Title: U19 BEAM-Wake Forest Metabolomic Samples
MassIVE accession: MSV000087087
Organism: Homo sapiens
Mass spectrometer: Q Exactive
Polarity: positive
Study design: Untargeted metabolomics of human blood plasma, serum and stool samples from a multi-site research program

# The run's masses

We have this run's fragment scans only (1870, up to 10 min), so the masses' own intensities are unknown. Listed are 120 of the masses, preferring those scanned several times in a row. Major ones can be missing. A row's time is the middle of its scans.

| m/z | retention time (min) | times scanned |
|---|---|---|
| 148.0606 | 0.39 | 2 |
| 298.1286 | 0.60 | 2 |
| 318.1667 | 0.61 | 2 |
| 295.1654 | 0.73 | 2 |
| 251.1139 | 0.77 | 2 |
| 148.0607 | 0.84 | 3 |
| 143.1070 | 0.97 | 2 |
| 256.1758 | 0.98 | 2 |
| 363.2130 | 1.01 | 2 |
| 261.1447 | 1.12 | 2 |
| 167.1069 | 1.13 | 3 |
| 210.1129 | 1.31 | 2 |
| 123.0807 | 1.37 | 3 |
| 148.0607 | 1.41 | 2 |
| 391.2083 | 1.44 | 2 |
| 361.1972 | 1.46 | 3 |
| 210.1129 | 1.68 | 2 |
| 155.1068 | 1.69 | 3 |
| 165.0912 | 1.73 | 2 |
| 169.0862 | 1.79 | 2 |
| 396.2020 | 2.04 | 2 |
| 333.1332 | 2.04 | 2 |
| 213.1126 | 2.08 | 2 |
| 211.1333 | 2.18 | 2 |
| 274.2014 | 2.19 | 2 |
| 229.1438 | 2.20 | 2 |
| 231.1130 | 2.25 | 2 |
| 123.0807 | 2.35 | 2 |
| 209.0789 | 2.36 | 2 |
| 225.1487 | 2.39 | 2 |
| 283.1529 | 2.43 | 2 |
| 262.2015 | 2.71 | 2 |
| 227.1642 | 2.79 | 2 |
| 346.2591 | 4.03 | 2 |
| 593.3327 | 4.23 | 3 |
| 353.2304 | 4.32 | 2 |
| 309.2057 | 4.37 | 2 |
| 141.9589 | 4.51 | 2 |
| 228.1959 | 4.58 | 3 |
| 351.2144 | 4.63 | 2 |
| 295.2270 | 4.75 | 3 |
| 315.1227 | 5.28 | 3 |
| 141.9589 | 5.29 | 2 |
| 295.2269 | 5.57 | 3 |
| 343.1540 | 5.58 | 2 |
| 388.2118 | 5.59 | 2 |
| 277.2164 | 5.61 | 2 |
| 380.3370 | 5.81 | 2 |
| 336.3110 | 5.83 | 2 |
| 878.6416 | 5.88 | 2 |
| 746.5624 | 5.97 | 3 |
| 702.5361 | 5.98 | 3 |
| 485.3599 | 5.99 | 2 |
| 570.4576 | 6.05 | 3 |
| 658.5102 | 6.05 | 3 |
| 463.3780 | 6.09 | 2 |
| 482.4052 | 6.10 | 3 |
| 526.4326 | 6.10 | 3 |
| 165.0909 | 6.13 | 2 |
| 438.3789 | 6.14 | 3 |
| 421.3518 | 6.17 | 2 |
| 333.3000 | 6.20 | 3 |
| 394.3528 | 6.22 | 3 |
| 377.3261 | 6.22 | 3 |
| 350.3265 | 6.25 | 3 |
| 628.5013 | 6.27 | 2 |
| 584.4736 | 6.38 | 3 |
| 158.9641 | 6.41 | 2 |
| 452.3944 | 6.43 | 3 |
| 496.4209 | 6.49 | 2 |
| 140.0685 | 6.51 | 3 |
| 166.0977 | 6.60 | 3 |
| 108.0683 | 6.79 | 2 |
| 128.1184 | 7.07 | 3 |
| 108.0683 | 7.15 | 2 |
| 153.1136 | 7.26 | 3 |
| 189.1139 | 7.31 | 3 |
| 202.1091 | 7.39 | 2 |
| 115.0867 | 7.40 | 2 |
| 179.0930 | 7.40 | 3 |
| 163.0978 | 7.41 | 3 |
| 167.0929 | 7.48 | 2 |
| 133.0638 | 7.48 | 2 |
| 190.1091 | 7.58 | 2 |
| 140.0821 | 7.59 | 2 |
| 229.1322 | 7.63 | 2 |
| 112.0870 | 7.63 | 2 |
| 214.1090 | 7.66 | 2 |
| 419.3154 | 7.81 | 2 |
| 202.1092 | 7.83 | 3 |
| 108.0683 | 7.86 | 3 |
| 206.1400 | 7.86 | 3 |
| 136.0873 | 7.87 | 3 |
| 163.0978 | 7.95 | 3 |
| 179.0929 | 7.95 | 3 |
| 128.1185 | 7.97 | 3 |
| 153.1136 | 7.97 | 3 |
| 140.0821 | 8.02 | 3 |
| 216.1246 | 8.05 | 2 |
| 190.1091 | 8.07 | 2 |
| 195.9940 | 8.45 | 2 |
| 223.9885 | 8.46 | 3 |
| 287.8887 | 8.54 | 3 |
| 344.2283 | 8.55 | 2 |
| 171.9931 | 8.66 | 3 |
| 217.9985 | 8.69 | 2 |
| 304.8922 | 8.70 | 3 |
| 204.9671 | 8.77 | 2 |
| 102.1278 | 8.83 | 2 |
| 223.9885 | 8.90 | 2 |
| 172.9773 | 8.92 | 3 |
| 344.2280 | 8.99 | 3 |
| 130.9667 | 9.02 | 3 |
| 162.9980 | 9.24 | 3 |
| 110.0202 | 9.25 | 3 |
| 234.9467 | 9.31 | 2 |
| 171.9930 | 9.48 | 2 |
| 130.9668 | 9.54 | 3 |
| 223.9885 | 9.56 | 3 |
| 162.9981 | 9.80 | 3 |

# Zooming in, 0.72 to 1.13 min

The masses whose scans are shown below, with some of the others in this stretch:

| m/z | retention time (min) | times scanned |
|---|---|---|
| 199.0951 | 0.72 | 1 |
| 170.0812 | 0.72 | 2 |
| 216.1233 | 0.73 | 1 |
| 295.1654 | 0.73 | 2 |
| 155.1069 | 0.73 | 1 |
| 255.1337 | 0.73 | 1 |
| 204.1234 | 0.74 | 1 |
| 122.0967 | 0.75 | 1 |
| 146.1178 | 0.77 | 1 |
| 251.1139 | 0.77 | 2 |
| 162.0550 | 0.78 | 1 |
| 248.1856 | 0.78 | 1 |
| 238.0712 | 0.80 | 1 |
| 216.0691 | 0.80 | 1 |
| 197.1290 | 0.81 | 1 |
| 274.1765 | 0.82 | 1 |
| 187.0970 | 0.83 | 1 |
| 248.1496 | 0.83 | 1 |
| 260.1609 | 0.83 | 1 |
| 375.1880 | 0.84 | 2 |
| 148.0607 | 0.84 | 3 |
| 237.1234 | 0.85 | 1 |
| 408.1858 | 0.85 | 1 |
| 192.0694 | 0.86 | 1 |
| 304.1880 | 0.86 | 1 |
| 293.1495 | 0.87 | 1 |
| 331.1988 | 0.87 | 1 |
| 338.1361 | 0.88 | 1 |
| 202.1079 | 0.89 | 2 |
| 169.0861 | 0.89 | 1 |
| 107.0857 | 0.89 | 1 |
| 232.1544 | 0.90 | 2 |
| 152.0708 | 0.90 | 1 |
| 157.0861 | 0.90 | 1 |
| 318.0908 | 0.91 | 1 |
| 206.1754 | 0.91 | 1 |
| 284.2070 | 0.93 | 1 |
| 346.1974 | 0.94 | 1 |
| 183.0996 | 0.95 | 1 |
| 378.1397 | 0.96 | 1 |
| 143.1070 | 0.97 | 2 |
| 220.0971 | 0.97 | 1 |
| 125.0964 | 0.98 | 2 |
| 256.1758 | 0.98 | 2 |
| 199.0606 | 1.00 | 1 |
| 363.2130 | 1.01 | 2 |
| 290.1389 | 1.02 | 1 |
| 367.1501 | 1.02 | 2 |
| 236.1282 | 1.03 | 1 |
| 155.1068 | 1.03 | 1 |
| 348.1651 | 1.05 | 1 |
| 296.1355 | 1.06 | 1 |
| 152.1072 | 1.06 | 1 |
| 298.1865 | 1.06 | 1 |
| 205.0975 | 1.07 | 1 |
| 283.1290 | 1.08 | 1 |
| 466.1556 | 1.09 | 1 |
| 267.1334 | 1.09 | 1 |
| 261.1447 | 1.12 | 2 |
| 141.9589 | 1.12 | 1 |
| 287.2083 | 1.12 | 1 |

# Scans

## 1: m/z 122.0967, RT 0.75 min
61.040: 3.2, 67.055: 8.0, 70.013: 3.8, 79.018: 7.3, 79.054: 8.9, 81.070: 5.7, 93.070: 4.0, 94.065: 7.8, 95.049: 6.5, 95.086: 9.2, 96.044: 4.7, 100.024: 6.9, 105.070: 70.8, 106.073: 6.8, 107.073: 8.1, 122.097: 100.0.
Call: C8H12N+; most likely C8H11N as [M+H]+. No structure assigned.
Chance of each structure for C8H11N [M+H]+:
Phenethylamine, NCCc1ccccc1 0.15
2,6-Xylidine, Cc1cccc(C)c1N 0.06
something else 0.79
Peak assignments:
122.097: C8H12N+ (precursor)
105.070: C8H9+ (NH3 lost)
95.086: C7H11+ (HCN lost)
94.065: C6H8N+ (C2H4 lost)
93.070: C7H9+ (CH3N lost)
81.070: C6H9+ (C2H3N lost)
79.054: C6H7+ (C2H5N lost)
67.055: C5H7+ (C3H5N lost)

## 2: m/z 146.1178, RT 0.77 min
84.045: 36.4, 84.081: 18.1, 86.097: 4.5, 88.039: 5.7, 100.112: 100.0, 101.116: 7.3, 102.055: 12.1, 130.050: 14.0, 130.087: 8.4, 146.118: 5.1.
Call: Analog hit: a known compound | CC(O)CNC(C)C(=O)O | [M+H]+ | delta -1.9793 | +CH2 -O. 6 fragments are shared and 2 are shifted. Formula C7H15NO2, [M+H]+. Treat the relationship as a lead only.
Peak assignments:
146.118: C7H16NO2+ (precursor)
130.087: C6H12NO2+ (CH4 lost)
102.055: C4H8NO2+ (C3H8 lost)
100.112: C6H14N+ (CH2O2 lost)
86.097: C5H12N+ (C2H4O2 lost)
84.081: C5H10N+ (C2H6O2 lost)
84.045: C4H6NO+

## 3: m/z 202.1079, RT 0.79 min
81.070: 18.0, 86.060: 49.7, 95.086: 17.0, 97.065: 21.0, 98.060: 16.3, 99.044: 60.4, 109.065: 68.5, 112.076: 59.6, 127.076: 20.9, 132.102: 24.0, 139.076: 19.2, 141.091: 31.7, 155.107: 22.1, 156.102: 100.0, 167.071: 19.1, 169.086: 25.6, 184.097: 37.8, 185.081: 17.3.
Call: The ion is C9H16NO4+. Likely class: Carboxylic acids and derivatives.
Peak assignments:
185.081: C9H13O4+ (NH3 lost)
184.097: C9H14NO3+ (H2O lost)
167.071: C9H11O3+ (H2O + NH3 lost)
156.102: C8H14NO2+ (CH2O2 lost)
141.091: C8H13O2+ (CH3NO2 lost)
139.076: C8H11O2+ (CH5NO2 lost)
132.102: C6H14NO2+ (C3H2O2 lost)
127.076: C7H11O2+ (C2H5NO2 lost)
112.076: C6H10NO+ (C3H6O3 lost)
109.065: C7H9O+ (C2H7NO3 lost)
99.044: C5H7O2+ (C4H9NO2 lost)
98.060: C5H8NO+ (C4H8O3 lost)
97.065: C6H9O+ (C3H7NO3 lost)
95.086: C7H11+ (C2H5NO4 lost)
86.060: C4H8NO+ (C5H8O3 lost)
81.070: C6H9+ (C3H7NO4 lost)

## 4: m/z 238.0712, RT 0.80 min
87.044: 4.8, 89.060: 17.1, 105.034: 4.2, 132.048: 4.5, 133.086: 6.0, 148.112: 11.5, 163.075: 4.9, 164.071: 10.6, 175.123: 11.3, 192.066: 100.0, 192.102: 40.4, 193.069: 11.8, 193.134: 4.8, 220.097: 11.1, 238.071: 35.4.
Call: C11H12NO5+; most likely C11H11NO5 as [M+H]+. No structure assigned.
Peak assignments:
238.071: C11H12NO5+ (precursor)
192.066: C10H10NO3+ (CH2O2 lost)
164.071: C9H10NO2+ (C2H2O3 lost)
163.075: C10H11O2+ (CHNO3 lost)
105.034: C7H5O+ (C4H7NO4 lost)
87.044: C4H7O2+ (C7H5NO3 lost)

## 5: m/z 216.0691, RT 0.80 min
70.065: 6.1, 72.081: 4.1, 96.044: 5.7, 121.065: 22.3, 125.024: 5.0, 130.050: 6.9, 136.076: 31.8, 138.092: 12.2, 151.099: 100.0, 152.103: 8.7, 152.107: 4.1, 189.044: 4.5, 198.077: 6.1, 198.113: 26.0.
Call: C9H14NO3S+; most likely C9H13NO3S as [M+H]+. No structure assigned.
Chance of each structure for C9H13NO3S [M+H]+:
(4-methoxy-3,5-dimethyl-2-pyridinyl)methanesulfinic acid, COc1c(C)cnc(CS(=O)O)c1C 0.10
something else 0.90
Peak assignments:
152.107: C9H14NO+ (O2S lost)
151.099: C9H13NO+•
138.092: C8H12NO+ (CH2O2S lost)
136.076: C8H10NO+ (CH4O2S lost)
130.050: C5H8NO3+ (C4H6S lost)
125.024: C6H5O3+ (C3H9NS lost)
121.065: C8H9O+ (CH5NO2S lost)
96.044: C5H6NO+ (C4H8O2S lost)
72.081: C4H10N+ (C5H4O3S lost)
70.065: C4H8N+ (C5H6O3S lost)

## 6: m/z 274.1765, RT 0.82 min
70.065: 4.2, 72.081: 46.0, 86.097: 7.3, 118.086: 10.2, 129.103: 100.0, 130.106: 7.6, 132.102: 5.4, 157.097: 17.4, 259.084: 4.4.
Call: C12H24N3O4+; most likely C12H23N3O4 as [M+H]+. No structure assigned.
Chance of each structure for C12H23N3O4 [M+H]+:
Gly-Val-Val, CC(C)C(NC(=O)C(NC(=O)CN)C(C)C)C(=O)O 0.45
Val-Gly-Val, CC(C)C(N)C(=O)NCC(=O)NC(C(=O)O)C(C)C 0.05
something else 0.50
Peak assignments:
157.097: C7H13N2O2+ (C5H11NO2 lost)
132.102: C6H14NO2+ (C6H10N2O2 lost)
129.103: C6H13N2O+ (C6H11NO3 lost)
118.086: C5H12NO2+ (C7H12N2O2 lost)
86.097: C5H12N+ (C7H12N2O4 lost)
72.081: C4H10N+
70.065: C4H8N+

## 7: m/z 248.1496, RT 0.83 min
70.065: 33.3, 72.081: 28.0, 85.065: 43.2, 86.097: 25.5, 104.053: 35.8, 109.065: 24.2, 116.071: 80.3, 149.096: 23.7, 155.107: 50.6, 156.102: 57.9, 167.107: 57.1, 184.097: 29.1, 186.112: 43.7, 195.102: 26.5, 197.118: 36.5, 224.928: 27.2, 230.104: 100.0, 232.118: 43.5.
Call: C11H22NO5+; most likely C11H21NO5 as [M+H]+. No structure assigned. This scan alone may not settle the call.
Chance of each structure for C11H21NO5 [M+H]+:
ethyl 3,4,4-trimethoxypiperidine-1-carboxylate, CCOC(=O)N1CCC(OC)(OC)C(OC)C1 0.12
CC(O)C(NC(=O)CCCCCCO)C(=O)O (in silico) 0.11
something else 0.77
Peak assignments:
232.118: C10H18NO5+ (CH4 lost)
195.102: C11H15O3+ (2 H2O + NH3 lost)
186.112: C9H16NO3+ (C2H6O2 lost)
184.097: C9H14NO3+
167.107: C10H15O2+
156.102: C8H14NO2+ (C3H8O3 lost)
155.107: C9H15O2+ (C2H7NO3 lost)
149.096: C10H13O+
116.071: C5H10NO2+ (C6H12O3 lost)
109.065: C7H9O+
86.097: C5H12N+ (C6H10O5 lost)
85.065: C5H9O+ (C6H13NO4 lost)
72.081: C4H10N+ (C7H12O5 lost)
70.065: C4H8N+ (C7H14O5 lost)

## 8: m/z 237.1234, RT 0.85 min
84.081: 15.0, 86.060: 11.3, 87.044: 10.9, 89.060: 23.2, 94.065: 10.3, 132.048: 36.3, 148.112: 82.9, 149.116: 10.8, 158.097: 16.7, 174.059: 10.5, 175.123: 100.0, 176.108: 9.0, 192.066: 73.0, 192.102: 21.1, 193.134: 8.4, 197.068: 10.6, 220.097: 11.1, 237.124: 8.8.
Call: The ion is C12H17N2O3+.
Chance of each structure for C12H18N2O4 [M+H-H2O]+:
pyrraline, NC(CCCCn1c(C=O)ccc1CO)C(=O)O 0.15
something else 0.85
Peak assignments:
237.124: C12H17N2O3+ (precursor)
220.097: C12H14NO3+ (NH3 lost)
193.134: C11H17N2O+ (CO2 lost)
192.102: C11H14NO2+ (CH3NO lost)
192.066: C10H10NO3+ (C2H7N lost)
176.108: C11H14NO+ (CH3NO2 lost)
175.123: C11H15N2+ (CH2O3 lost)
158.097: C11H12N+ (CH5NO3 lost)
148.112: C10H14N+ (C2H3NO3 lost)
94.065: C6H8N+ (C6H9NO3 lost)
87.044: C4H7O2+ (C8H10N2O lost)
86.060: C4H8NO+ (C8H9NO2 lost)
84.081: C5H10N+ (C7H7NO3 lost)

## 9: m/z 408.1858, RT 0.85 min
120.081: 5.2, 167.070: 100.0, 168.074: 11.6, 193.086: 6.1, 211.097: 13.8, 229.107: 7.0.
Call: Tentatively COc1cc(CC(O)CO)cc(OC)c1OC1OC(CO)C(O)C(O)C1O or a related isomer (C17H26O10, [M+NH4]+).
Peak assignments:
229.107: C11H17O5+ (C6H13NO5 lost)
211.097: C11H15O4+ (C6H15NO6 lost)
193.086: C11H13O3+
167.070: C9H11O3+

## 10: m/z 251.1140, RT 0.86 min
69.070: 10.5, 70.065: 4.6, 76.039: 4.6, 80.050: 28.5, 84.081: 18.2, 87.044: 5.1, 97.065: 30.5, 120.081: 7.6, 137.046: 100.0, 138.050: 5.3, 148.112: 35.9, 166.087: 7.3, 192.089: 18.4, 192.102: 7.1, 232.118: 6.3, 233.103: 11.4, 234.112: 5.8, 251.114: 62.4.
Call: The ion is C11H15N4O3+.
Peak assignments:
251.114: C11H15N4O3+ (precursor)
233.103: C11H13N4O2+ (H2O lost)
166.087: C9H12NO2+ (C2H3N3O lost)
148.112: C10H14N+ (CHN3O3 lost)
137.046: C5H5N4O+ (C6H10O2 lost)
120.081: C8H10N+ (C3H5N3O3 lost)
97.065: C6H9O+ (C5H6N4O2 lost)
87.044: C4H7O2+ (C7H8N4O lost)
84.081: C5H10N+ (C6H5N3O3 lost)
80.050: C5H6N+ (C6H9N3O3 lost)
76.039: C2H6NO2+ (C9H9N3O lost)
70.065: C4H8N+ (C7H7N3O3 lost)
69.070: C5H9+ (C6H6N4O3 lost)

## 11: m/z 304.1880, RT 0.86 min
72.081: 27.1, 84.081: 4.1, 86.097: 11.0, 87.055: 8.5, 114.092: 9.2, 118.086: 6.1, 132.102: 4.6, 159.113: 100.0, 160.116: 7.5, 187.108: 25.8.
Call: Tentatively Ser-Val-Val, CC(C)C(NC(=O)C(NC(=O)C(N)CO)C(C)C)C(=O)O or a related isomer (C13H25N3O5, [M+H]+).
Peak assignments:
187.108: C8H15N2O3+ (C5H11NO2 lost)
159.113: C7H15N2O2+ (C6H11NO3 lost)
132.102: C6H14NO2+ (C7H12N2O3 lost)
118.086: C5H12NO2+ (C8H14N2O3 lost)
114.092: C6H12NO+ (C7H14N2O4 lost)
87.055: C3H7N2O+
86.097: C5H12N+
84.081: C5H10N+
72.081: C4H10N+

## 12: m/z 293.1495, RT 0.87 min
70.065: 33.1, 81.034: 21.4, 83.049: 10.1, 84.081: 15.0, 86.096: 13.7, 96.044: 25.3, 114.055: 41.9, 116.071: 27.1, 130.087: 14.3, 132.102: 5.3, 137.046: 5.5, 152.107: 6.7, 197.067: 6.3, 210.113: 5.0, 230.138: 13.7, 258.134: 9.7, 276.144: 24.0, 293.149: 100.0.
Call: C15H21N2O4+; most likely C15H20N2O4 as [M+H]+. No structure assigned. This scan alone may not settle the call.
Peak assignments:
293.149: C15H21N2O4+ (precursor)
210.113: C11H16NO3+ (C4H5NO lost)
152.107: C9H14NO+ (C6H7NO3 lost)
132.102: C6H14NO2+ (C9H7NO2 lost)
130.087: C6H12NO2+ (C9H9NO2 lost)
116.071: C5H10NO2+ (C10H11NO2 lost)
114.055: C5H8NO2+ (C10H13NO2 lost)
96.044: C5H6NO+ (C10H15NO3 lost)
86.096: C5H12N+
84.081: C5H10N+
83.049: C5H7O+
81.034: C5H5O+
70.065: C4H8N+

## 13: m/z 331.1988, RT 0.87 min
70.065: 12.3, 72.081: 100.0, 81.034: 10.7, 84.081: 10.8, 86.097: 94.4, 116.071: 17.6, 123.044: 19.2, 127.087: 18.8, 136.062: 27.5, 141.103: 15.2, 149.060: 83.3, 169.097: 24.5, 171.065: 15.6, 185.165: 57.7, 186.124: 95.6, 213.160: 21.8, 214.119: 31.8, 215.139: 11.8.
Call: C14H27N4O5+; most likely C14H26N4O5 as [M+H]+. No structure assigned.
Chance of each structure for C14H26N4O5 [M+H]+:
Gln-Ala-Ile, CCC(C)C(NC(=O)C(C)NC(=O)C(N)CCC(N)=O)C(=O)O 0.06
Gln-Ala-Leu, CC(C)CC(NC(=O)C(C)NC(=O)C(N)CCC(N)=O)C(=O)O 0.05
something else 0.89
Peak assignments:
215.139: C10H19N2O3+ (C4H8N2O2 lost)
214.119: C9H16N3O3+ (C5H11NO2 lost)
213.160: C11H21N2O2+ (C3H6N2O3 lost)
186.124: C8H16N3O2+ (C6H11NO3 lost)
185.165: C10H21N2O+ (C4H6N2O4 lost)
171.065: C8H11O4+ (C6H16N4O lost)
169.097: C8H13N2O2+ (C6H14N2O3 lost)
149.060: C9H9O2+
141.103: C7H13N2O+ (C7H14N2O4 lost)
127.087: C6H11N2O+
123.044: C7H7O2+
116.071: C5H10NO2+
86.097: C5H12N+
84.081: C5H10N+
81.034: C5H5O+
72.081: C4H10N+
70.065: C4H8N+

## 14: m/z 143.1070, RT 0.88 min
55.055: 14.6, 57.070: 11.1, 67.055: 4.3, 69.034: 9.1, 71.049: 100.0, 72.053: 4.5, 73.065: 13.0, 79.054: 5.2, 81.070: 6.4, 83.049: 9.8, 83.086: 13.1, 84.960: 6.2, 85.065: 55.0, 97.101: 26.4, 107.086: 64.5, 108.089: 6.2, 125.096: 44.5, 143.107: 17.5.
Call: The ion is C8H15O2+.
Peak assignments:
143.107: C8H15O2+ (precursor)
125.096: C8H13O+ (H2O lost)
107.086: C8H11+ (2 H2O lost)
97.101: C7H13+ (CH2O2 lost)
85.065: C5H9O+ (C3H6O lost)
83.086: C6H11+ (C2H4O2 lost)
83.049: C5H7O+ (C3H8O lost)
81.070: C6H9+ (C2H6O2 lost)
79.054: C6H7+
73.065: C4H9O+ (C4H6O lost)
71.049: C4H7O+ (C4H8O lost)
69.034: C4H5O+ (C4H10O lost)
67.055: C5H7+ (C3H8O2 lost)
57.070: C4H9+ (C4H6O2 lost)
55.055: C4H7+ (C4H8O2 lost)

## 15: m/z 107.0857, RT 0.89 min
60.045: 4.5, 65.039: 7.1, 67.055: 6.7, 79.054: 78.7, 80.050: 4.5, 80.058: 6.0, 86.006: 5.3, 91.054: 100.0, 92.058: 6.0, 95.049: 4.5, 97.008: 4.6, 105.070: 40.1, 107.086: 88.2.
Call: The ion is C8H11+.
Chance of each structure for C8H12O [M+H-H2O]+:
2,5-dimethylcyclohexa-2,4-dien-1-ol, CC1=CC=C(C)C(O)C1 0.07
1,5-dimethylcyclohexa-2,4-dien-1-ol, CC1=CC=CC(C)(O)C1 0.06
1,4-dimethylcyclohexa-2,4-dien-1-ol, CC1=CCC(C)(O)C=C1 0.05
something else 0.82
Peak assignments:
107.086: C8H11+ (precursor)
91.054: C7H7+ (CH4 lost)
79.054: C6H7+ (C2H4 lost)
67.055: C5H7+ (C3H4 lost)
65.039: C5H5+ (C3H6 lost)

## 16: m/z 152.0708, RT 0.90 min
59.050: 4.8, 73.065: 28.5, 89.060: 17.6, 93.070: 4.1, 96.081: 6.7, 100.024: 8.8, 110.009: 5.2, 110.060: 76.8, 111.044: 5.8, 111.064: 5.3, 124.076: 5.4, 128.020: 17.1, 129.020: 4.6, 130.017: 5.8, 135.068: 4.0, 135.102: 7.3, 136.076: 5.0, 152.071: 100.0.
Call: C8H10NO2+; most likely C8H9NO2 as [M+H]+. No structure assigned.
Chance of each structure for C8H9NO2 [M+H]+:
Acetaminophen, CC(=O)Nc1ccc(O)cc1 0.26
3-Acetamidophenol, CC(=O)Nc1cccc(O)c1 0.14
N-[(E)-2-(furan-3-yl)ethenyl]acetamide, CC(=O)NC=Cc1ccoc1 0.12
something else 0.48
Peak assignments:
152.071: C8H10NO2+ (precursor)
124.076: C7H10NO+ (CO lost)
111.044: C6H7O2+ (C2H3N lost)
110.060: C6H8NO+ (C2H2O lost)
96.081: C6H10N+ (C2O2 lost)
93.070: C7H9+ (CHNO2 lost)
59.050: C3H7O+ (C5H3NO lost)

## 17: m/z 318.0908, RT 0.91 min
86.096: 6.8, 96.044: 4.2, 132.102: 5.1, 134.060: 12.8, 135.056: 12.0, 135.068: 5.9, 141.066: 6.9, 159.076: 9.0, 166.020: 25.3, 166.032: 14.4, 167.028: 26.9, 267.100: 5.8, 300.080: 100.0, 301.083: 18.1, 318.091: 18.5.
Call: C15H16N3O3S+; most likely C15H15N3O3S as [M+H]+. No structure assigned. Likely class: Benzimidazoles.
Chance of each structure for C15H15N3O3S [M+H]+:
Cc1c(CSc2nc3ccc(O)cc3[nH]2)[nH]cc(CO)c1=O (in silico) 0.10
something else 0.90
Peak assignments:
318.091: C15H16N3O3S+ (precursor)
300.080: C15H14N3O2S+ (H2O lost)
167.028: C7H7N2OS+ (C8H9NO2 lost)
166.032: C8H8NOS+ (C7H8N2O2 lost)
166.020: C7H6N2OS+•
159.076: C6H11N2O3+ (C9H5NS lost)
141.066: C6H9N2O2+ (C9H7NOS lost)
135.056: C7H7N2O+ (C8H9NO2S lost)
134.060: C8H8NO+ (C7H8N2O2S lost)
96.044: C5H6NO+

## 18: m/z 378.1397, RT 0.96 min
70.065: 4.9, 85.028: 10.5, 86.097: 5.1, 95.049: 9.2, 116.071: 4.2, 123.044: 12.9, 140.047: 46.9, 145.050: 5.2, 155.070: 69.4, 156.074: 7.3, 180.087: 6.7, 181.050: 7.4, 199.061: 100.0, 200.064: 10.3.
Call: The ion is C15H24NO10+. Likely class: Tannins.
Peak assignments:
199.061: C9H11O5+ (C6H13NO5 lost)
181.050: C9H9O4+ (C6H15NO6 lost)
180.087: C6H14NO5+ (C9H10O5 lost)
155.070: C8H11O3+
145.050: C6H9O4+
140.047: C7H8O3+•
123.044: C7H7O2+
95.049: C6H7O+
85.028: C4H5O2+

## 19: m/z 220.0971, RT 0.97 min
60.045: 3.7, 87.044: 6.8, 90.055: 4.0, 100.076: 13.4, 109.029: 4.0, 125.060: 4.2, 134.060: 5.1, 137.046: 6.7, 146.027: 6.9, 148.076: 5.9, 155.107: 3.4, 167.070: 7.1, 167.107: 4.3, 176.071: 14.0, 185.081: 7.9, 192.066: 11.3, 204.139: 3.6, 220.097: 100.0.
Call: Ion formula probably C12H14NO3+.
Peak assignments:
220.097: C12H14NO3+ (precursor)
192.066: C10H10NO3+ (C2H4 lost)
176.071: C10H10NO2+ (C2H4O lost)
167.070: C9H11O3+ (C3H3N lost)
148.076: C9H10NO+ (C3H4O2 lost)
134.060: C8H8NO+ (C4H6O2 lost)
125.060: C7H9O2+ (C5H5NO lost)
109.029: C6H5O2+ (C6H9NO lost)
100.076: C5H10NO+ (C7H4O2 lost)
90.055: C3H8NO2+ (C9H6O lost)
87.044: C4H7O2+ (C8H7NO lost)
60.045: C2H6NO+ (C10H8O2 lost)

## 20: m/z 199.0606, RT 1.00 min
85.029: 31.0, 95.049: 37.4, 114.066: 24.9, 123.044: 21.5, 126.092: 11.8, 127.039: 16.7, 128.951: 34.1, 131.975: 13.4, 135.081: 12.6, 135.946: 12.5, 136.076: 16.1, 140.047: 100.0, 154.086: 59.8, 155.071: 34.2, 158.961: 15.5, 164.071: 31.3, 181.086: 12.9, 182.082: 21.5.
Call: C9H11O5+; most likely C9H10O5 as [M+H]+. No structure assigned.

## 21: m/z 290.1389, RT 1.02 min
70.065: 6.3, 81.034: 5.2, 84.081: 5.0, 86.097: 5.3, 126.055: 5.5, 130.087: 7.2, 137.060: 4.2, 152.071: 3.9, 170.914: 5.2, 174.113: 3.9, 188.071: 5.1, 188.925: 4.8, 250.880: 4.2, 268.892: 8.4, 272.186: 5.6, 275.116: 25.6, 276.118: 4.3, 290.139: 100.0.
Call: The ion is C16H20NO4+.
Peak assignments:
290.139: C16H20NO4+ (precursor)
275.116: C15H17NO4+•
188.071: C11H10NO2+ (C5H10O2 lost)
174.113: C8H16NO3+ (C8H4O lost)
152.071: C8H10NO2+ (C8H10O2 lost)
137.060: C8H9O2+ (C8H11NO2 lost)
130.087: C6H12NO2+ (C10H8O2 lost)
126.055: C6H8NO2+ (C10H12O2 lost)
86.097: C5H12N+
84.081: C5H10N+
81.034: C5H5O+
70.065: C4H8N+

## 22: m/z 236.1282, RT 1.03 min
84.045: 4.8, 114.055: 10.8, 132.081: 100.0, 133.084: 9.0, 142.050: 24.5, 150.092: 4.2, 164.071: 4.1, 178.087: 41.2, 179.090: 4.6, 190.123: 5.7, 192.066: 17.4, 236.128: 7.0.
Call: Tentatively 2-(3-oxobutylamino)-3-phenylpropanoic acid, CC(=O)CCNC(Cc1ccccc1)C(=O)O (C13H17NO3, [M+H]+). Likely class: Carboxylic acids and derivatives.
Chance of each structure for C13H17NO3 [M+H]+:
2-(3-oxobutylamino)-3-phenylpropanoic acid, CC(=O)CCNC(Cc1ccccc1)C(=O)O 0.56
something else 0.44
Peak assignments:
236.128: C13H18NO3+ (precursor)
192.066: C10H10NO3+ (C3H8 lost)
190.123: C12H16NO+ (CH2O2 lost)
178.087: C10H12NO2+ (C3H6O lost)
164.071: C9H10NO2+ (C4H8O lost)
150.092: C9H12NO+ (C4H6O2 lost)
142.050: C6H8NO3+ (C7H10 lost)
132.081: C9H10N+ (C4H8O3 lost)
114.055: C5H8NO2+ (C8H10O lost)
84.045: C4H6NO+ (C9H12O2 lost)

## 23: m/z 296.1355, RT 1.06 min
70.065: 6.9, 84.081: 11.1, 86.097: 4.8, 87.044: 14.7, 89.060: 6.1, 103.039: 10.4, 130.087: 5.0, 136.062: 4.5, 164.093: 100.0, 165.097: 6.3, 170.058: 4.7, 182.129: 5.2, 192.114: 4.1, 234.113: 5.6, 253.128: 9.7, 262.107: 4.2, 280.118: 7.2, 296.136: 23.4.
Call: Likely N6,N6-Dimethyladenosine, CN(C)c1ncnc2c1ncn2C1OC(CO)C(O)C1O or a close isomer (C12H17N5O4, [M+H]+). This scan alone may not settle the call.
Chance of each structure for C12H17N5O4 [M+H]+:
N6,N6-Dimethyladenosine, CN(C)c1ncnc2c1ncn2C1OC(CO)C(O)C1O 0.37
n6-ethyladenosine, CCNc1ncnc2c1ncn2C1OC(CO)C(O)C1O 0.03
something else 0.60
Peak assignments:
296.136: C12H18N5O4+ (precursor)
192.114: C10H14N3O+ (C2H4N2O3 lost)
182.129: C9H16N3O+ (C3H2N2O3 lost)
164.093: C7H10N5+ (C5H8O4 lost)
136.062: C5H6N5+ (C7H12O4 lost)
130.087: C6H12NO2+ (C6H6N4O2 lost)
103.039: C4H7O3+ (C8H11N5O lost)
89.060: C4H9O2+
87.044: C4H7O2+
86.097: C5H12N+
84.081: C5H10N+
70.065: C4H8N+

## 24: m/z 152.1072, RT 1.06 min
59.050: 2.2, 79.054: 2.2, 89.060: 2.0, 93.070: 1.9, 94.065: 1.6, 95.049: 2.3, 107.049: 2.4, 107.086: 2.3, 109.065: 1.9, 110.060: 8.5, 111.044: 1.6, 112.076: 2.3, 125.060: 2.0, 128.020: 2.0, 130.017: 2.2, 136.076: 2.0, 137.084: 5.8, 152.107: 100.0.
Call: The ion is C9H14NO+.
Chance of each structure for C9H13NO [M+H]+:
Mearsine, CC1=NC2CC(=O)C1C(C)C2 0.08
8,9-dimethyl-2-oxa-6-azabicyclo[3.3.1]nona-1(8),6-diene, CC1=C2OCCC(N=C1)C2C 0.03
something else 0.89
Peak assignments:
152.107: C9H14NO+ (precursor)
137.084: C8H11NO+•
136.076: C8H10NO+ (CH4 lost)
112.076: C6H10NO+ (C3H4 lost)
110.060: C6H8NO+ (C3H6 lost)
109.065: C7H9O+ (C2H5N lost)
107.086: C8H11+ (CH3NO lost)
107.049: C7H7O+ (C2H7N lost)
95.049: C6H7O+ (C3H7N lost)
94.065: C6H8N+ (C3H6O lost)
93.070: C7H9+ (C2H5NO lost)
79.054: C6H7+ (C3H7NO lost)
59.050: C3H7O+ (C6H7N lost)

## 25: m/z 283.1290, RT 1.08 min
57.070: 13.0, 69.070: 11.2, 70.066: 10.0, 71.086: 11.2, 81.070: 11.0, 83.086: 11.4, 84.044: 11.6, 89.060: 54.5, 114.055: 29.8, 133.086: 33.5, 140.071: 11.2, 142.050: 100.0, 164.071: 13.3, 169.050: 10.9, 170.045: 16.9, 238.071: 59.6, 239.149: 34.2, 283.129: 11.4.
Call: The ion is C13H19N2O5+.
Peak assignments:
283.129: C13H19N2O5+ (precursor)
238.071: C11H12NO5+ (C2H7N lost)
170.045: C7H8NO4+ (C6H11NO lost)
169.050: C8H9O4+ (C5H10N2O lost)
164.071: C9H10NO2+ (C4H9NO3 lost)
142.050: C6H8NO3+ (C7H11NO2 lost)
140.071: C7H10NO2+ (C6H9NO3 lost)
133.086: C6H13O3+ (C7H6N2O2 lost)
114.055: C5H8NO2+ (C8H11NO3 lost)
89.060: C4H9O2+ (C9H10N2O3 lost)
84.044: C4H6NO+ (C9H13NO4 lost)
83.086: C6H11+
81.070: C6H9+
71.086: C5H11+
70.066: C4H8N+
69.070: C5H9+
57.070: C4H9+

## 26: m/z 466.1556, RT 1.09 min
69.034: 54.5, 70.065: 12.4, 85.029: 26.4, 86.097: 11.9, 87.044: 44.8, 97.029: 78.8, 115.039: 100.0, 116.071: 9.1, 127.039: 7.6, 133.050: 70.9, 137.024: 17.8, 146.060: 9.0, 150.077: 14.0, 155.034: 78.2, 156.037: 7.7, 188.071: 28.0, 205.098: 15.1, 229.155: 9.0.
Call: The ion is C18H28NO13+.
Peak assignments:
188.071: C11H10NO2+
155.034: C7H7O4+
150.077: C5H12NO4+
137.024: C7H5O3+
133.050: C5H9O4+
127.039: C6H7O3+
115.039: C5H7O3+
97.029: C5H5O2+
87.044: C4H7O2+
85.029: C4H5O2+
69.034: C4H5O+

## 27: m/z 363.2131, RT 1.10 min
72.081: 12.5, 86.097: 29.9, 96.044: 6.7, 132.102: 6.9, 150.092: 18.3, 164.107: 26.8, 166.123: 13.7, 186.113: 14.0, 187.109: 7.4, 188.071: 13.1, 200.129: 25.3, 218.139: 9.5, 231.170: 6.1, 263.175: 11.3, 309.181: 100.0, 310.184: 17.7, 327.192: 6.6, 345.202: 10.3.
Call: C16H31N2O7+; most likely C16H30N2O7 as [M+H]+. No structure assigned.
Peak assignments:
345.202: C16H29N2O6+ (H2O lost)
327.192: C16H27N2O5+ (2 H2O lost)
309.181: C16H25N2O4+ (3 H2O lost)
263.175: C15H23N2O2+
231.170: C11H23N2O3+ (C5H8O4 lost)
218.139: C10H20NO4+ (C6H11NO3 lost)
200.129: C10H18NO3+ (C6H13NO4 lost)
188.071: C11H10NO2+
187.109: C8H15N2O3+ (C8H16O4 lost)
186.113: C9H16NO3+ (C7H15NO4 lost)
166.123: C10H16NO+ (C6H15NO6 lost)
164.107: C10H14NO+
150.092: C9H12NO+
132.102: C6H14NO2+
96.044: C5H6NO+
86.097: C5H12N+
72.081: C4H10N+

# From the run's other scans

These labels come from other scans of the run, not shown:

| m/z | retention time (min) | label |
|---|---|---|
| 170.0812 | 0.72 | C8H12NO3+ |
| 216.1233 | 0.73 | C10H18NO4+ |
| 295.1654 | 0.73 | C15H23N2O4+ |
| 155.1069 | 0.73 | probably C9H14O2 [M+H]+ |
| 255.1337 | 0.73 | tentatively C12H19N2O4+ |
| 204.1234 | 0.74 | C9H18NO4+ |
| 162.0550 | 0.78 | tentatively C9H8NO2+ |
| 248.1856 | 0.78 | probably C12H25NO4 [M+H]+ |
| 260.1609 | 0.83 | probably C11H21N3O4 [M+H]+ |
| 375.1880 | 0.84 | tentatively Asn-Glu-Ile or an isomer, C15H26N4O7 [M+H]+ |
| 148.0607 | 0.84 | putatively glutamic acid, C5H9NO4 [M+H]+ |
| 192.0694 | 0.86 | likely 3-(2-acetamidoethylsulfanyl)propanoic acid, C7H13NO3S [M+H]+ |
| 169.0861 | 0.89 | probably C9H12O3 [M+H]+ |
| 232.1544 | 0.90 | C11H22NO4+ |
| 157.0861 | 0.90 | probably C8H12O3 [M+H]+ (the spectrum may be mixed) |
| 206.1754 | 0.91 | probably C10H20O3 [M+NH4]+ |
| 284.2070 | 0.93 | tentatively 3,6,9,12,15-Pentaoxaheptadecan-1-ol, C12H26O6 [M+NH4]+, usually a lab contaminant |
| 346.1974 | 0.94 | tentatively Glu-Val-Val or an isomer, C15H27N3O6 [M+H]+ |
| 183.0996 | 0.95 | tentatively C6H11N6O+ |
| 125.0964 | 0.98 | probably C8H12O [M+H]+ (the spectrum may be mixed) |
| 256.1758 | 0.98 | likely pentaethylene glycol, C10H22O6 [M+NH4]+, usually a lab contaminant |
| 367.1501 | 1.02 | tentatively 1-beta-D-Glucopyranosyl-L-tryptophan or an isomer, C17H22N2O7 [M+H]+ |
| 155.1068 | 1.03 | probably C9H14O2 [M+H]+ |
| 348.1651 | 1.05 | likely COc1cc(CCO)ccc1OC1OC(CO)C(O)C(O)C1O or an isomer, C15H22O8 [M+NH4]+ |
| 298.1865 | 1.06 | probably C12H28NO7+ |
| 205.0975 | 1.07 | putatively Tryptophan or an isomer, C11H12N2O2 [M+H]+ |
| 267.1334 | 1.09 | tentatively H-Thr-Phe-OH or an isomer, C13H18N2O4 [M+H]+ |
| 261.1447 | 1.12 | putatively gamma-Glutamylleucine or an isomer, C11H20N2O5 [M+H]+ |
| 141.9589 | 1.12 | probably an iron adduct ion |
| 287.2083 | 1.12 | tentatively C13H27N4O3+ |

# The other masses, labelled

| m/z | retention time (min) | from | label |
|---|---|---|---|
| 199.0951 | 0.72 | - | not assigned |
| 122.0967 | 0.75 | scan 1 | probably C8H11N [M+H]+ |
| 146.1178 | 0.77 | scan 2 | probably C7H15NO2 [M+H]+ |
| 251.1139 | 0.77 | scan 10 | C11H15N4O3+ |
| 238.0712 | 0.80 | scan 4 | probably C11H11NO5 [M+H]+ |
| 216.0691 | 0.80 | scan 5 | probably C9H13NO3S [M+H]+ |
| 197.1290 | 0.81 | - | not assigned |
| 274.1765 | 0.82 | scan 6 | probably C12H23N3O4 [M+H]+ |
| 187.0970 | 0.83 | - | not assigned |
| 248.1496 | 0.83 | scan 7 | probably C11H21NO5 [M+H]+ |
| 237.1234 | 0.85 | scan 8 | C12H17N2O3+ |
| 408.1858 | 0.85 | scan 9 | tentatively COc1cc(CC(O)CO)cc(OC)c1OC1OC(CO)C(O)C(O)C1O or an isomer, C17H26O10 [M+NH4]+ |
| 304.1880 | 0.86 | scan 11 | tentatively Ser-Val-Val or an isomer, C13H25N3O5 [M+H]+ |
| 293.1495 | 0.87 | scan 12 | probably C15H20N2O4 [M+H]+ |
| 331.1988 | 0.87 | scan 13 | probably C14H26N4O5 [M+H]+ |
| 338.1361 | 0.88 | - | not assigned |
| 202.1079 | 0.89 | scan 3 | C9H16NO4+ |
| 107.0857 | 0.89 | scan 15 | C8H11+ |
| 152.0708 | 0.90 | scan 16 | probably C8H9NO2 [M+H]+ |
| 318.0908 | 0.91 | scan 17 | probably C15H15N3O3S [M+H]+ |
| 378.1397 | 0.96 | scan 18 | C15H24NO10+ |
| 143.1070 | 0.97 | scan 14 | C8H15O2+ |
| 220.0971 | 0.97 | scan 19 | tentatively C12H14NO3+ |
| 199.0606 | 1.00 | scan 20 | probably C9H10O5 [M+H]+ |
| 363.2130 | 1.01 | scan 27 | probably C16H30N2O7 [M+H]+ |
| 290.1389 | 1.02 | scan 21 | C16H20NO4+ |
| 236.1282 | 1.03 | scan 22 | tentatively 2-(3-oxobutylamino)-3-phenylpropanoic acid, C13H17NO3 [M+H]+ |
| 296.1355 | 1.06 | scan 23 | likely N6,N6-Dimethyladenosine or an isomer, C12H17N5O4 [M+H]+ |
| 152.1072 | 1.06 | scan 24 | C9H14NO+ |
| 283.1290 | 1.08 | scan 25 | C13H19N2O5+ |
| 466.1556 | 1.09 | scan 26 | C18H28NO13+ |